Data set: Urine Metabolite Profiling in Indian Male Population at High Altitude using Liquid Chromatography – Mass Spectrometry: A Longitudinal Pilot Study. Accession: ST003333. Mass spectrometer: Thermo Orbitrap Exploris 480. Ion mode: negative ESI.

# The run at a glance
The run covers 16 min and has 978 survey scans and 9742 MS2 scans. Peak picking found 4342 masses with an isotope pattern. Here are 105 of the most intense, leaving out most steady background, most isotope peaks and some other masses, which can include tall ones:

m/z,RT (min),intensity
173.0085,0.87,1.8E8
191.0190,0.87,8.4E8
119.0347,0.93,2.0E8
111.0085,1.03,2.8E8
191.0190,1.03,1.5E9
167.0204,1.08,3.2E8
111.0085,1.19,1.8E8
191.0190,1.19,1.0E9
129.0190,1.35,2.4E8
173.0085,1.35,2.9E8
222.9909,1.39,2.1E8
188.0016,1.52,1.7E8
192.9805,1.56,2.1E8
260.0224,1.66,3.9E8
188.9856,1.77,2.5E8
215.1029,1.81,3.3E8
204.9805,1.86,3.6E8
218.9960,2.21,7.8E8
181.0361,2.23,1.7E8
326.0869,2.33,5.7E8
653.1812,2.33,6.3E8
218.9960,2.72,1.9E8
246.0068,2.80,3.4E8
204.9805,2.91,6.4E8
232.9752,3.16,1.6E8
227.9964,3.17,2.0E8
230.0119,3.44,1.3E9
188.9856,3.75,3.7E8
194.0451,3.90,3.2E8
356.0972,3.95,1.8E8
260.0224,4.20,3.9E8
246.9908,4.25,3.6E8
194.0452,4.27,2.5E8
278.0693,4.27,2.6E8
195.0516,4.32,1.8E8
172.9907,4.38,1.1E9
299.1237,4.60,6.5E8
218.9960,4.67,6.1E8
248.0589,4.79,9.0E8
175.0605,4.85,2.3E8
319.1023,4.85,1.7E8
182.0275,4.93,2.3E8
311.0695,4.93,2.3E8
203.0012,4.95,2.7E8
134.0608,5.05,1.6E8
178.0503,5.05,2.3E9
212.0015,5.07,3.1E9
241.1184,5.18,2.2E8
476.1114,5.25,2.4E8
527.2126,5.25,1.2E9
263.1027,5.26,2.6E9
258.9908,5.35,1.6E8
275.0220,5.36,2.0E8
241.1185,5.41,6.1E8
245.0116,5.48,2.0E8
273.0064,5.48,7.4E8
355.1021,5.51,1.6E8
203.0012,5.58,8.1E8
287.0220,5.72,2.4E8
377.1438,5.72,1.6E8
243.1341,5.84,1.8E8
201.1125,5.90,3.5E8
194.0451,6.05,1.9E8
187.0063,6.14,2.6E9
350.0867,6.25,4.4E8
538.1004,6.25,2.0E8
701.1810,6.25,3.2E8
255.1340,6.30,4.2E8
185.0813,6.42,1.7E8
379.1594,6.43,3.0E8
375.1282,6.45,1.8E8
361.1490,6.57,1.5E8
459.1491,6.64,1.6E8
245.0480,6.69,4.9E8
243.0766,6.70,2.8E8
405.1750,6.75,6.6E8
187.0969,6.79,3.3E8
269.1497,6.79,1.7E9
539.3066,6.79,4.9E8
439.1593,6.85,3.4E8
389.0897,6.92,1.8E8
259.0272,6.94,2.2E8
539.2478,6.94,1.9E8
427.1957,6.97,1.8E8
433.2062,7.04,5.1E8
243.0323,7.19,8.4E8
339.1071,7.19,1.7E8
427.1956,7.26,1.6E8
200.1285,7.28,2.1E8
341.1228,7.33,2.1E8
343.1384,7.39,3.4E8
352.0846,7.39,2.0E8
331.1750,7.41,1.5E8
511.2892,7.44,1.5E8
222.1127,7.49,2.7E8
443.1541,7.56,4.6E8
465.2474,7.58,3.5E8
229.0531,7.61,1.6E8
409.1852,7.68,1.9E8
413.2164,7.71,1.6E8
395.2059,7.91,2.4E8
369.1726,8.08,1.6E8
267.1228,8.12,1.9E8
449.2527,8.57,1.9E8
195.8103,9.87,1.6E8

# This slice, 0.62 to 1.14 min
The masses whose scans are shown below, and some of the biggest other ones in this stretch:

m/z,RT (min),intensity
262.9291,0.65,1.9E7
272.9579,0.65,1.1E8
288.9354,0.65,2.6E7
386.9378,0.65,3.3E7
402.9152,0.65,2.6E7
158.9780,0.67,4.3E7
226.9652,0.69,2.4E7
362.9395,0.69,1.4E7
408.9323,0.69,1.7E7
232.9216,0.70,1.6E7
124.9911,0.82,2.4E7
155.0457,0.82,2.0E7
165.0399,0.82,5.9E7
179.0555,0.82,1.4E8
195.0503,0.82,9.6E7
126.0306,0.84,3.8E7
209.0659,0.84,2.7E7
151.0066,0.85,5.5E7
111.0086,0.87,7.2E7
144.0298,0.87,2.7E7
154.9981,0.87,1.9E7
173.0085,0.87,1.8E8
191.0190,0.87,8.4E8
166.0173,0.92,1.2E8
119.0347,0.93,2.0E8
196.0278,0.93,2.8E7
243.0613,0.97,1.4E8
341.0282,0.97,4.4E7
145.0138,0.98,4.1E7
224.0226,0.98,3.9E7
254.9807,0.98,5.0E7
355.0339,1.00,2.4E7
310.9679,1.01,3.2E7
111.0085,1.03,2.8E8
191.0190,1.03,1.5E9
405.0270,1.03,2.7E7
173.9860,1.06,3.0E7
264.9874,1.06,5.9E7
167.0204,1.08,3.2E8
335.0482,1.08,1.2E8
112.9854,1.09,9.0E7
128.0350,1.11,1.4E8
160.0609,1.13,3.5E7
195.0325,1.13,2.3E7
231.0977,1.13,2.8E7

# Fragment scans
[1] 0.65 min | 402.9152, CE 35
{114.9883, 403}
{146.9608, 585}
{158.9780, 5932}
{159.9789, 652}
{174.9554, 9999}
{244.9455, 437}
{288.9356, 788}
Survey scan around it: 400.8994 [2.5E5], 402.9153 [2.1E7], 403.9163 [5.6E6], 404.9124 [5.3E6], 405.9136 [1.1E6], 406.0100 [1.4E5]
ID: Likely inorganic or metal-containing ion. (p = 0.80)

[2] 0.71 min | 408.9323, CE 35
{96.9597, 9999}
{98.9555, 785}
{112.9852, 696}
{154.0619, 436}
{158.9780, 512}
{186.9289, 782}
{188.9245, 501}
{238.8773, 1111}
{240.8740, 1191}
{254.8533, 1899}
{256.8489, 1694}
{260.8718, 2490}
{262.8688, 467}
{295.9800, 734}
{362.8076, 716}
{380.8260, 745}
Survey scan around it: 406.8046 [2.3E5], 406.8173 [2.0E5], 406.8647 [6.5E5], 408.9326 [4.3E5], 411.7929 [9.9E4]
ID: Likely inorganic or metal-containing ion. (p = 0.80)

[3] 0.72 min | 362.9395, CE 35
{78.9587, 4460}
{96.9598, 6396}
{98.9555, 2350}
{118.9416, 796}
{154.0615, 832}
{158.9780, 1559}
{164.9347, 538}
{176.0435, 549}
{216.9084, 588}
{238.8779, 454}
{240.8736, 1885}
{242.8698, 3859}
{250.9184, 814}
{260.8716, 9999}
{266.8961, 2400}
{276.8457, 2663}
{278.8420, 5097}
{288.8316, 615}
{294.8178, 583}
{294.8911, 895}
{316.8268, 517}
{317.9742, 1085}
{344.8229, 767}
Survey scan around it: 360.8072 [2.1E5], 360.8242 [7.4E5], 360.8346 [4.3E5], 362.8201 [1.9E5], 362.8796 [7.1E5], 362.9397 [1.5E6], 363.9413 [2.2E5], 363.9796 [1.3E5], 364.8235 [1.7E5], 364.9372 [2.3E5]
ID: Likely inorganic or metal-containing ion. (p = 0.80)

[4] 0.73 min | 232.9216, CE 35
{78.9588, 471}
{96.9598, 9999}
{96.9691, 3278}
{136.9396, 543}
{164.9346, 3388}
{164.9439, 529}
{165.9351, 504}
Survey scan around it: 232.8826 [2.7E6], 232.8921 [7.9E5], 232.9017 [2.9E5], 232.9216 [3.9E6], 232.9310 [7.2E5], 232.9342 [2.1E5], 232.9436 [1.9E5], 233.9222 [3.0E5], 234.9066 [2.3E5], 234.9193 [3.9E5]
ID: Likely inorganic or metal-containing ion. (p = 0.80) The spectrum may be mixed.

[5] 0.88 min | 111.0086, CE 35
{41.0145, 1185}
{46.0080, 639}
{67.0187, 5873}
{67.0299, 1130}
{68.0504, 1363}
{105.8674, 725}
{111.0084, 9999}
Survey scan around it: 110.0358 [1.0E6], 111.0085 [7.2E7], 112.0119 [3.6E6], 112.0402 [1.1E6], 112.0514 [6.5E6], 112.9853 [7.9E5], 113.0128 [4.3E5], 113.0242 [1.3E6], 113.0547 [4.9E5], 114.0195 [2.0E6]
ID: C5H3O3-; most likely C5H4O3 as [M-H]-. No structure assigned. (p = 0.96).
Structure candidates for C5H4O3 [M-H]-, most likely first:
2-Furoic acid, O=C(O)c1ccco1: 0.16
3-Furoic acid, O=C(O)c1ccoc1: 0.09
Itaconic anhydride, C=C1CC(=O)OC1=O: 0.05
none of these: 0.70
Assigned peaks:
67.0187 C4H3O-
111.0084 C5H3O3- (precursor)

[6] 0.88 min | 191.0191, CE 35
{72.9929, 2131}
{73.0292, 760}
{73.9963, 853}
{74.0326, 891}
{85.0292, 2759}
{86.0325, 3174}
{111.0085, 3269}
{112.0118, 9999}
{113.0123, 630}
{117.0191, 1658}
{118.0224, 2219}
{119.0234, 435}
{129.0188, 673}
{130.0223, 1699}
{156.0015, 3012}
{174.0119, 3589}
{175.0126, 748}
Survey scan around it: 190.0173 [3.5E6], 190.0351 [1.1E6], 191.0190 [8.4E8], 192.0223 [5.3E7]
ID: C6H7O7-; most likely C6H8O7 as [M-H]-. No structure assigned. Some main peaks are unassigned, so the spectrum may be mixed.

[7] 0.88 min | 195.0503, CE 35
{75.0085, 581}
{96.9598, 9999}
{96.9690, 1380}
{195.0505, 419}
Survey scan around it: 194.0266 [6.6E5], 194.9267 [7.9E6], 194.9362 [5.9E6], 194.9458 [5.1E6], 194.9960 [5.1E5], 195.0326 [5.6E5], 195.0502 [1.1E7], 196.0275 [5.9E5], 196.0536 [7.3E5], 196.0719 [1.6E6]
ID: The ion is C6H11O7-. Some main peaks are unassigned, so the spectrum may be mixed. The spectrum may be mixed.

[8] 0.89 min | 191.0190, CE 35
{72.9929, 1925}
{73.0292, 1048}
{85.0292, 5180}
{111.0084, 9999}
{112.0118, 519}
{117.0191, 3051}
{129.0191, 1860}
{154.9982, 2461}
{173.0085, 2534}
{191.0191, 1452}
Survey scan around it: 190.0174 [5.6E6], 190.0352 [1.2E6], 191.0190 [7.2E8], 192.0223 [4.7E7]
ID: The ion is C6H7O7-. This ion alone may not settle the call. (p = 0.96).
Assigned peaks:
72.9929 C2HO3-
73.0292 C3H5O2-
85.0292 C4H5O2-
111.0084 C5H3O3-
117.0191 C4H5O4-
129.0191 C5H5O4-
173.0085 C6H5O6-
191.0191 C6H7O7- (precursor)

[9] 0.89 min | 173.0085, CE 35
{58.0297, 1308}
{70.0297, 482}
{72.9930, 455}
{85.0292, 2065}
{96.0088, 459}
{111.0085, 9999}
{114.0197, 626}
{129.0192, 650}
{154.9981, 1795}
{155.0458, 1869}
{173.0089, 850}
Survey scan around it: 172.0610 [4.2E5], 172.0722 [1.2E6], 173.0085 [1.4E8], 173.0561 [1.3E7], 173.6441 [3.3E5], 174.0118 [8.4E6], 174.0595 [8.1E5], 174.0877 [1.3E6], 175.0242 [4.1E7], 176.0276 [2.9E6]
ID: Elutes with scan 6, and together they fit one molecule, C6H8O7, as [M-H]- there and [M-H-H2O]- here. That would make the ion C6H5O6-.
Assigned peaks:
72.9930 C2HO3-
85.0292 C4H5O2-
111.0085 C5H3O3-
129.0192 C5H5O4-
173.0089 C6H5O6- (precursor)

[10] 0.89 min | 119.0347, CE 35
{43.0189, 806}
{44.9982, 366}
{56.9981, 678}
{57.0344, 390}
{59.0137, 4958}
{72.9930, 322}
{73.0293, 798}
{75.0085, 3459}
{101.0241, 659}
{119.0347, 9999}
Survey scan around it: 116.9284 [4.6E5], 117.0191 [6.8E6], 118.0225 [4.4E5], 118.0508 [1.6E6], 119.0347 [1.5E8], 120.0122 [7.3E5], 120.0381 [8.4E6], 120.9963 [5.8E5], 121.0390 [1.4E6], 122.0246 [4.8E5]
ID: The ion is C4H7O4-. (p = 1.00). Likely class: Organooxygen compounds.
Assigned peaks:
43.0189 C2H3O-
44.9982 CHO2-
56.9981 C2HO2-
57.0344 C3H5O-
59.0137 C2H3O2-
72.9930 C2HO3-
73.0293 C3H5O2-
75.0085 C2H3O3-
101.0241 C4H5O3-
119.0347 C4H7O4- (precursor)

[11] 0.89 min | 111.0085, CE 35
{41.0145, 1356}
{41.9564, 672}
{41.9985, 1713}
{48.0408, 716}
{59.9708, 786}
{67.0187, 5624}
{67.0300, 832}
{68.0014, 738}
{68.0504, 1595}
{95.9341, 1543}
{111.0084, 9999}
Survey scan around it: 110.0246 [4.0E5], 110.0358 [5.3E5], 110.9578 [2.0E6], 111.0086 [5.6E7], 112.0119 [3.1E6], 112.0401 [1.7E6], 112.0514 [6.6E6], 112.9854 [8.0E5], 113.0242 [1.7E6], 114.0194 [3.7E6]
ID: Elutes with scan 6, whose fragments include this mass, so it may be a piece formed before the scan. Without that clue: C5H3O3-; most likely C5H4O3 as [M-H]-. No structure assigned.

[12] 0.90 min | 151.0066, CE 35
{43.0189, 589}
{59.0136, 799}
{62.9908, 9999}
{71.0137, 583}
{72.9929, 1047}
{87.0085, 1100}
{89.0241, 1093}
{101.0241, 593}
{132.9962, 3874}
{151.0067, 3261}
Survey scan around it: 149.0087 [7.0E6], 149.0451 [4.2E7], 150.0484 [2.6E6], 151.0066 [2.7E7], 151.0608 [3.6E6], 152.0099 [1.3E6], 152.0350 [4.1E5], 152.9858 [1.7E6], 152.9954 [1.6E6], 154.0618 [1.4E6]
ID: C4H7O4S-; most likely C4H8O4S as [M-H]-. No structure assigned. (p = 0.99). Likely class: Organooxygen compounds.
Structure candidates for C4H8O4S [M-H]-, most likely first:
2-hydroxy-3-methylsulfinylpropanoic acid, C[S+]([O-])CC(O)C(=O)O (in silico): 0.20
3-Hydroxy-3-(methyl-sulphinyl)-propanoic acid, C[S+]([O-])C(O)CC(=O)O: 0.05
none of these: 0.75
Assigned peaks:
43.0189 C2H3O-
59.0136 C2H3O2-
62.9908 CH3OS-
71.0137 C3H3O2-
72.9929 C2HO3-
87.0085 C3H3O3-
89.0241 C3H5O3-
101.0241 C4H5O3-
132.9962 C4H5O3S-
151.0067 C4H7O4S- (precursor)

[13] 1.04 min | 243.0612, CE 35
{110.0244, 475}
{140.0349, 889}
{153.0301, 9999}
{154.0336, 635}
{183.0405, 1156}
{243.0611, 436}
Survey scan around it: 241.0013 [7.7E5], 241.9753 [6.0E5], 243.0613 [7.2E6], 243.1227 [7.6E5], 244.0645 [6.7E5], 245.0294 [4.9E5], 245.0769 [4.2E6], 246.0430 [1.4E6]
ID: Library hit: Pseudouridine; C9H12N2O6; [M-H]-; C1(O)C(c2c[nH]c(=O)[nH]c2=O)OC(CO)C1O. Isomers are not excluded.
Assigned peaks:
110.0244 C5H4NO2-
140.0349 C6H6NO3-
153.0301 C6H5N2O3-
183.0405 C7H7N2O4-
243.0611 C9H11N2O6- (precursor)

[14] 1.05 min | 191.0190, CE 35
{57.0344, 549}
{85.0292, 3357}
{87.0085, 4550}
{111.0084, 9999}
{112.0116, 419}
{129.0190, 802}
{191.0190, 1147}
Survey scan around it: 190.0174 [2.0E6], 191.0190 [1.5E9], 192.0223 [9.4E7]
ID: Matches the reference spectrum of Citric acid. Formula C6H8O7, ion [M-H]-, structure O=C(O)CC(O)(CC(=O)O)C(=O)O. A positional isomer or stereoisomer could give the same spectrum.
Assigned peaks:
57.0344 C3H5O-
85.0292 C4H5O2-
87.0085 C3H3O3-
111.0084 C5H3O3-
129.0190 C5H5O4-
191.0190 C6H7O7- (precursor)

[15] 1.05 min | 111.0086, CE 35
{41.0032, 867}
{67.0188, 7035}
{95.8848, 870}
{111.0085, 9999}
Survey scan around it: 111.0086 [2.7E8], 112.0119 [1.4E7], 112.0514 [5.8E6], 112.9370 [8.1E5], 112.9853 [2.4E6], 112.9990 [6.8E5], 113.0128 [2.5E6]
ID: Appears at about the same time as scan 14, whose fragments include this mass, so it may be a piece formed before the scan. Going by this scan only: C5H3O3-; most likely C5H4O3 as [M-H]-. No structure assigned. (p = 0.95).
Structure candidates for C5H4O3 [M-H]-, most likely first:
4-hydroxy-5-methylidenefuran-2-one, C=C1OC(=O)C=C1O: 0.10
3-Furoic acid, O=C(O)c1ccoc1: 0.08
2-Furoic acid, O=C(O)c1ccco1: 0.07
C=C1C=C(O)C(=O)O1 (in silico): 0.05
none of these: 0.70
Assigned peaks:
41.0032 C2HO-
67.0188 C4H3O-
111.0085 C5H3O3- (precursor)

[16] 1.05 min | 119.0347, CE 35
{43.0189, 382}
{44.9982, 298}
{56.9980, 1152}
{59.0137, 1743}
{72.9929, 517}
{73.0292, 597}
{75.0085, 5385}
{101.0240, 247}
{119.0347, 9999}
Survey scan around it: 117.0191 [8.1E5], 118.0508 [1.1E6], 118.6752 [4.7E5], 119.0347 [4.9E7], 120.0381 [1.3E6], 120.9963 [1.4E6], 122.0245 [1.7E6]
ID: The ion is C4H7O4-. (p = 1.00). Likely class: Organooxygen compounds.
Assigned peaks:
43.0189 C2H3O-
44.9982 CHO2-
56.9980 C2HO2-
59.0137 C2H3O2-
72.9929 C2HO3-
73.0292 C3H5O2-
75.0085 C2H3O3-
101.0240 C4H5O3-
119.0347 C4H7O4- (precursor)

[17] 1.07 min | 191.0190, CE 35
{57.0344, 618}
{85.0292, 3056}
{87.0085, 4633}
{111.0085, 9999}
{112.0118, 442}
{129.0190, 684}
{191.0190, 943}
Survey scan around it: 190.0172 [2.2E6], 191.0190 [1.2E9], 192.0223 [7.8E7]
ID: Putatively Citric acid (C6H8O7, [M-H]-): O=C(O)CC(O)(CC(=O)O)C(=O)O. Class: Organic acids and derivatives > Carboxylic acids and derivatives.
Assigned peaks:
57.0344 C3H5O-
85.0292 C4H5O2-
87.0085 C3H3O3-
111.0085 C5H3O3-
129.0190 C5H5O4-
191.0190 C6H7O7- (precursor)

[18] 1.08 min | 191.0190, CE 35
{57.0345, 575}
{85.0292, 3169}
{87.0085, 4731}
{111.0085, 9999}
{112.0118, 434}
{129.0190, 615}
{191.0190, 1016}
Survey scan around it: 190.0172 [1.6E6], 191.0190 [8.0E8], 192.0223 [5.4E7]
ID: Level 2: Citric acid | C6H8O7 | [M-H]- | O=C(O)CC(O)(CC(=O)O)C(=O)O No standard was run, so an isomer is possible.
Assigned peaks:
57.0345 C3H5O-
85.0292 C4H5O2-
87.0085 C3H3O3-
111.0085 C5H3O3-
129.0190 C5H5O4-
191.0190 C6H7O7- (precursor)

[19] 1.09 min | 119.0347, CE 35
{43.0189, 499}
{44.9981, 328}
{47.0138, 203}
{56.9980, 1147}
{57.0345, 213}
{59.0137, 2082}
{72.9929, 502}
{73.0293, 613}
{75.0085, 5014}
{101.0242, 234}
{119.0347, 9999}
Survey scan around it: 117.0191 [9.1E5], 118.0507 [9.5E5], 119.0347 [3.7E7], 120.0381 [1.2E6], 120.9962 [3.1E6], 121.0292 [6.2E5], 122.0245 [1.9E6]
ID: The ion is C4H7O4-. (p = 1.00). Likely class: Organooxygen compounds.
Assigned peaks:
43.0189 C2H3O-
44.9981 CHO2-
47.0138 CH3O2-
56.9980 C2HO2-
57.0345 C3H5O-
59.0137 C2H3O2-
72.9929 C2HO3-
73.0293 C3H5O2-
75.0085 C2H3O3-
101.0242 C4H5O3-
119.0347 C4H7O4- (precursor)

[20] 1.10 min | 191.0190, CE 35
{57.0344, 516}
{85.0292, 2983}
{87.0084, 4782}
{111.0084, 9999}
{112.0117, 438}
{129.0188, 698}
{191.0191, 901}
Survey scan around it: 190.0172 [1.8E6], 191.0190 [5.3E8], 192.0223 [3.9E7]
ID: Putatively Citric acid (C6H8O7, [M-H]-): OC(=O)CC(O)(CC(=O)O)C(=O)O.
Assigned peaks:
57.0344 C3H5O-
85.0292 C4H5O2-
87.0084 C3H3O3-
111.0084 C5H3O3-
129.0188 C5H5O4-
191.0191 C6H7O7- (precursor)

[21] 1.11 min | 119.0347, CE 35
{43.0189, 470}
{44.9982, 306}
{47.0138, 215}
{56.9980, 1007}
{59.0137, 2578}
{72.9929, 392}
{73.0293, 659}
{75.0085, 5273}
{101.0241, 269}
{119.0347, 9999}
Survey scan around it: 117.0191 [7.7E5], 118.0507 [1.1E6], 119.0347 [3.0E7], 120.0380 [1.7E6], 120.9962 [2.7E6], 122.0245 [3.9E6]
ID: The ion is C4H7O4-. (p = 1.00).
Assigned peaks:
43.0189 C2H3O-
44.9982 CHO2-
47.0138 CH3O2-
56.9980 C2HO2-
59.0137 C2H3O2-
72.9929 C2HO3-
73.0293 C3H5O2-
75.0085 C2H3O3-
101.0241 C4H5O3-
119.0347 C4H7O4- (precursor)

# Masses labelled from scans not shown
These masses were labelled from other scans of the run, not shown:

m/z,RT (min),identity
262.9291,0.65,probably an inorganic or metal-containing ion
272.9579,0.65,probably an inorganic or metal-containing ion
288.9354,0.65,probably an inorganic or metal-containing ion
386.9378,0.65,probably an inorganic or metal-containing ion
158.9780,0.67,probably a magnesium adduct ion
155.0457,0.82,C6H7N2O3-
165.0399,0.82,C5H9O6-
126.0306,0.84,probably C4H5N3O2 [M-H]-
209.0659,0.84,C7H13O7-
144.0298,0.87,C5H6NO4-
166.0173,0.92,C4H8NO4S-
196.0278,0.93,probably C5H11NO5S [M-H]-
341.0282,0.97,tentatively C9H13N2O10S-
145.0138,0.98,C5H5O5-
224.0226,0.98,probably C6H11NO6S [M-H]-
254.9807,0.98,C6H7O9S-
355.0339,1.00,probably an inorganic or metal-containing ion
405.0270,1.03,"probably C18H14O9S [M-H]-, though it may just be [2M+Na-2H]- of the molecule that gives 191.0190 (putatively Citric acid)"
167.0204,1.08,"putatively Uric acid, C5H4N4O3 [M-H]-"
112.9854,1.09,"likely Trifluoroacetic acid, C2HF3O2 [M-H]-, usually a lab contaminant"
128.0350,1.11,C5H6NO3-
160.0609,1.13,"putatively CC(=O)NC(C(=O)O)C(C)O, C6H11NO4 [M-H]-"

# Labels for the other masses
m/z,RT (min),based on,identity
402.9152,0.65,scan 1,probably an inorganic or metal-containing ion
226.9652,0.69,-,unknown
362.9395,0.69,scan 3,probably an inorganic or metal-containing ion
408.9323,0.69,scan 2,probably an inorganic or metal-containing ion
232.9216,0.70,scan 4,probably an inorganic or metal-containing ion
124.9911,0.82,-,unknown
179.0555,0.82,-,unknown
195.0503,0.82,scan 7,probably C6H11O7- (the spectrum may be mixed)
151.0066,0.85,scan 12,probably C4H8O4S [M-H]-
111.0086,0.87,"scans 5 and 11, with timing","C5H3O3-, probably an in-source fragment of the molecule that gives 191.0190 (C6H8O7)"
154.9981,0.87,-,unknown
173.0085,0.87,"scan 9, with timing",probably [M-H-H2O]- of the molecule that gives 191.0190 (C6H8O7)
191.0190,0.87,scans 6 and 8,probably C6H8O7 [M-H]- (the spectrum may be mixed)
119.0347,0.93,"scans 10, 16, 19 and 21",C4H7O4-
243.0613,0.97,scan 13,"putatively Pseudouridine, C9H12N2O6 [M-H]-"
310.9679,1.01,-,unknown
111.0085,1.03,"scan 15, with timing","C5H3O3-, probably an in-source fragment of the molecule that gives 191.0190 (putatively Citric acid)"
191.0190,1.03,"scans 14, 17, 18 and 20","putatively Citric acid, C6H8O7 [M-H]-"
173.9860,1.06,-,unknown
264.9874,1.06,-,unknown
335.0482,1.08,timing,probably [2M-H]- of the molecule that gives 167.0204 (putatively Uric acid)
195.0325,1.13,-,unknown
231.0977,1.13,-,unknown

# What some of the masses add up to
- At 0.87 min, 3 masses probably come from one molecule, C6H8O7: 191.0190 [M-H]-, 173.0085 [M-H-H2O]- and 111.0086 fragment.
- At 1.03 min, 2 masses probably come from one molecule, putatively Citric acid (C6H8O7): 191.0190 [M-H]- and 111.0085 fragment.
- At 1.08 min, 2 masses probably come from one molecule, putatively Uric acid (C5H4N4O3): 167.0204 [M-H]- and 335.0482 [2M-H]-.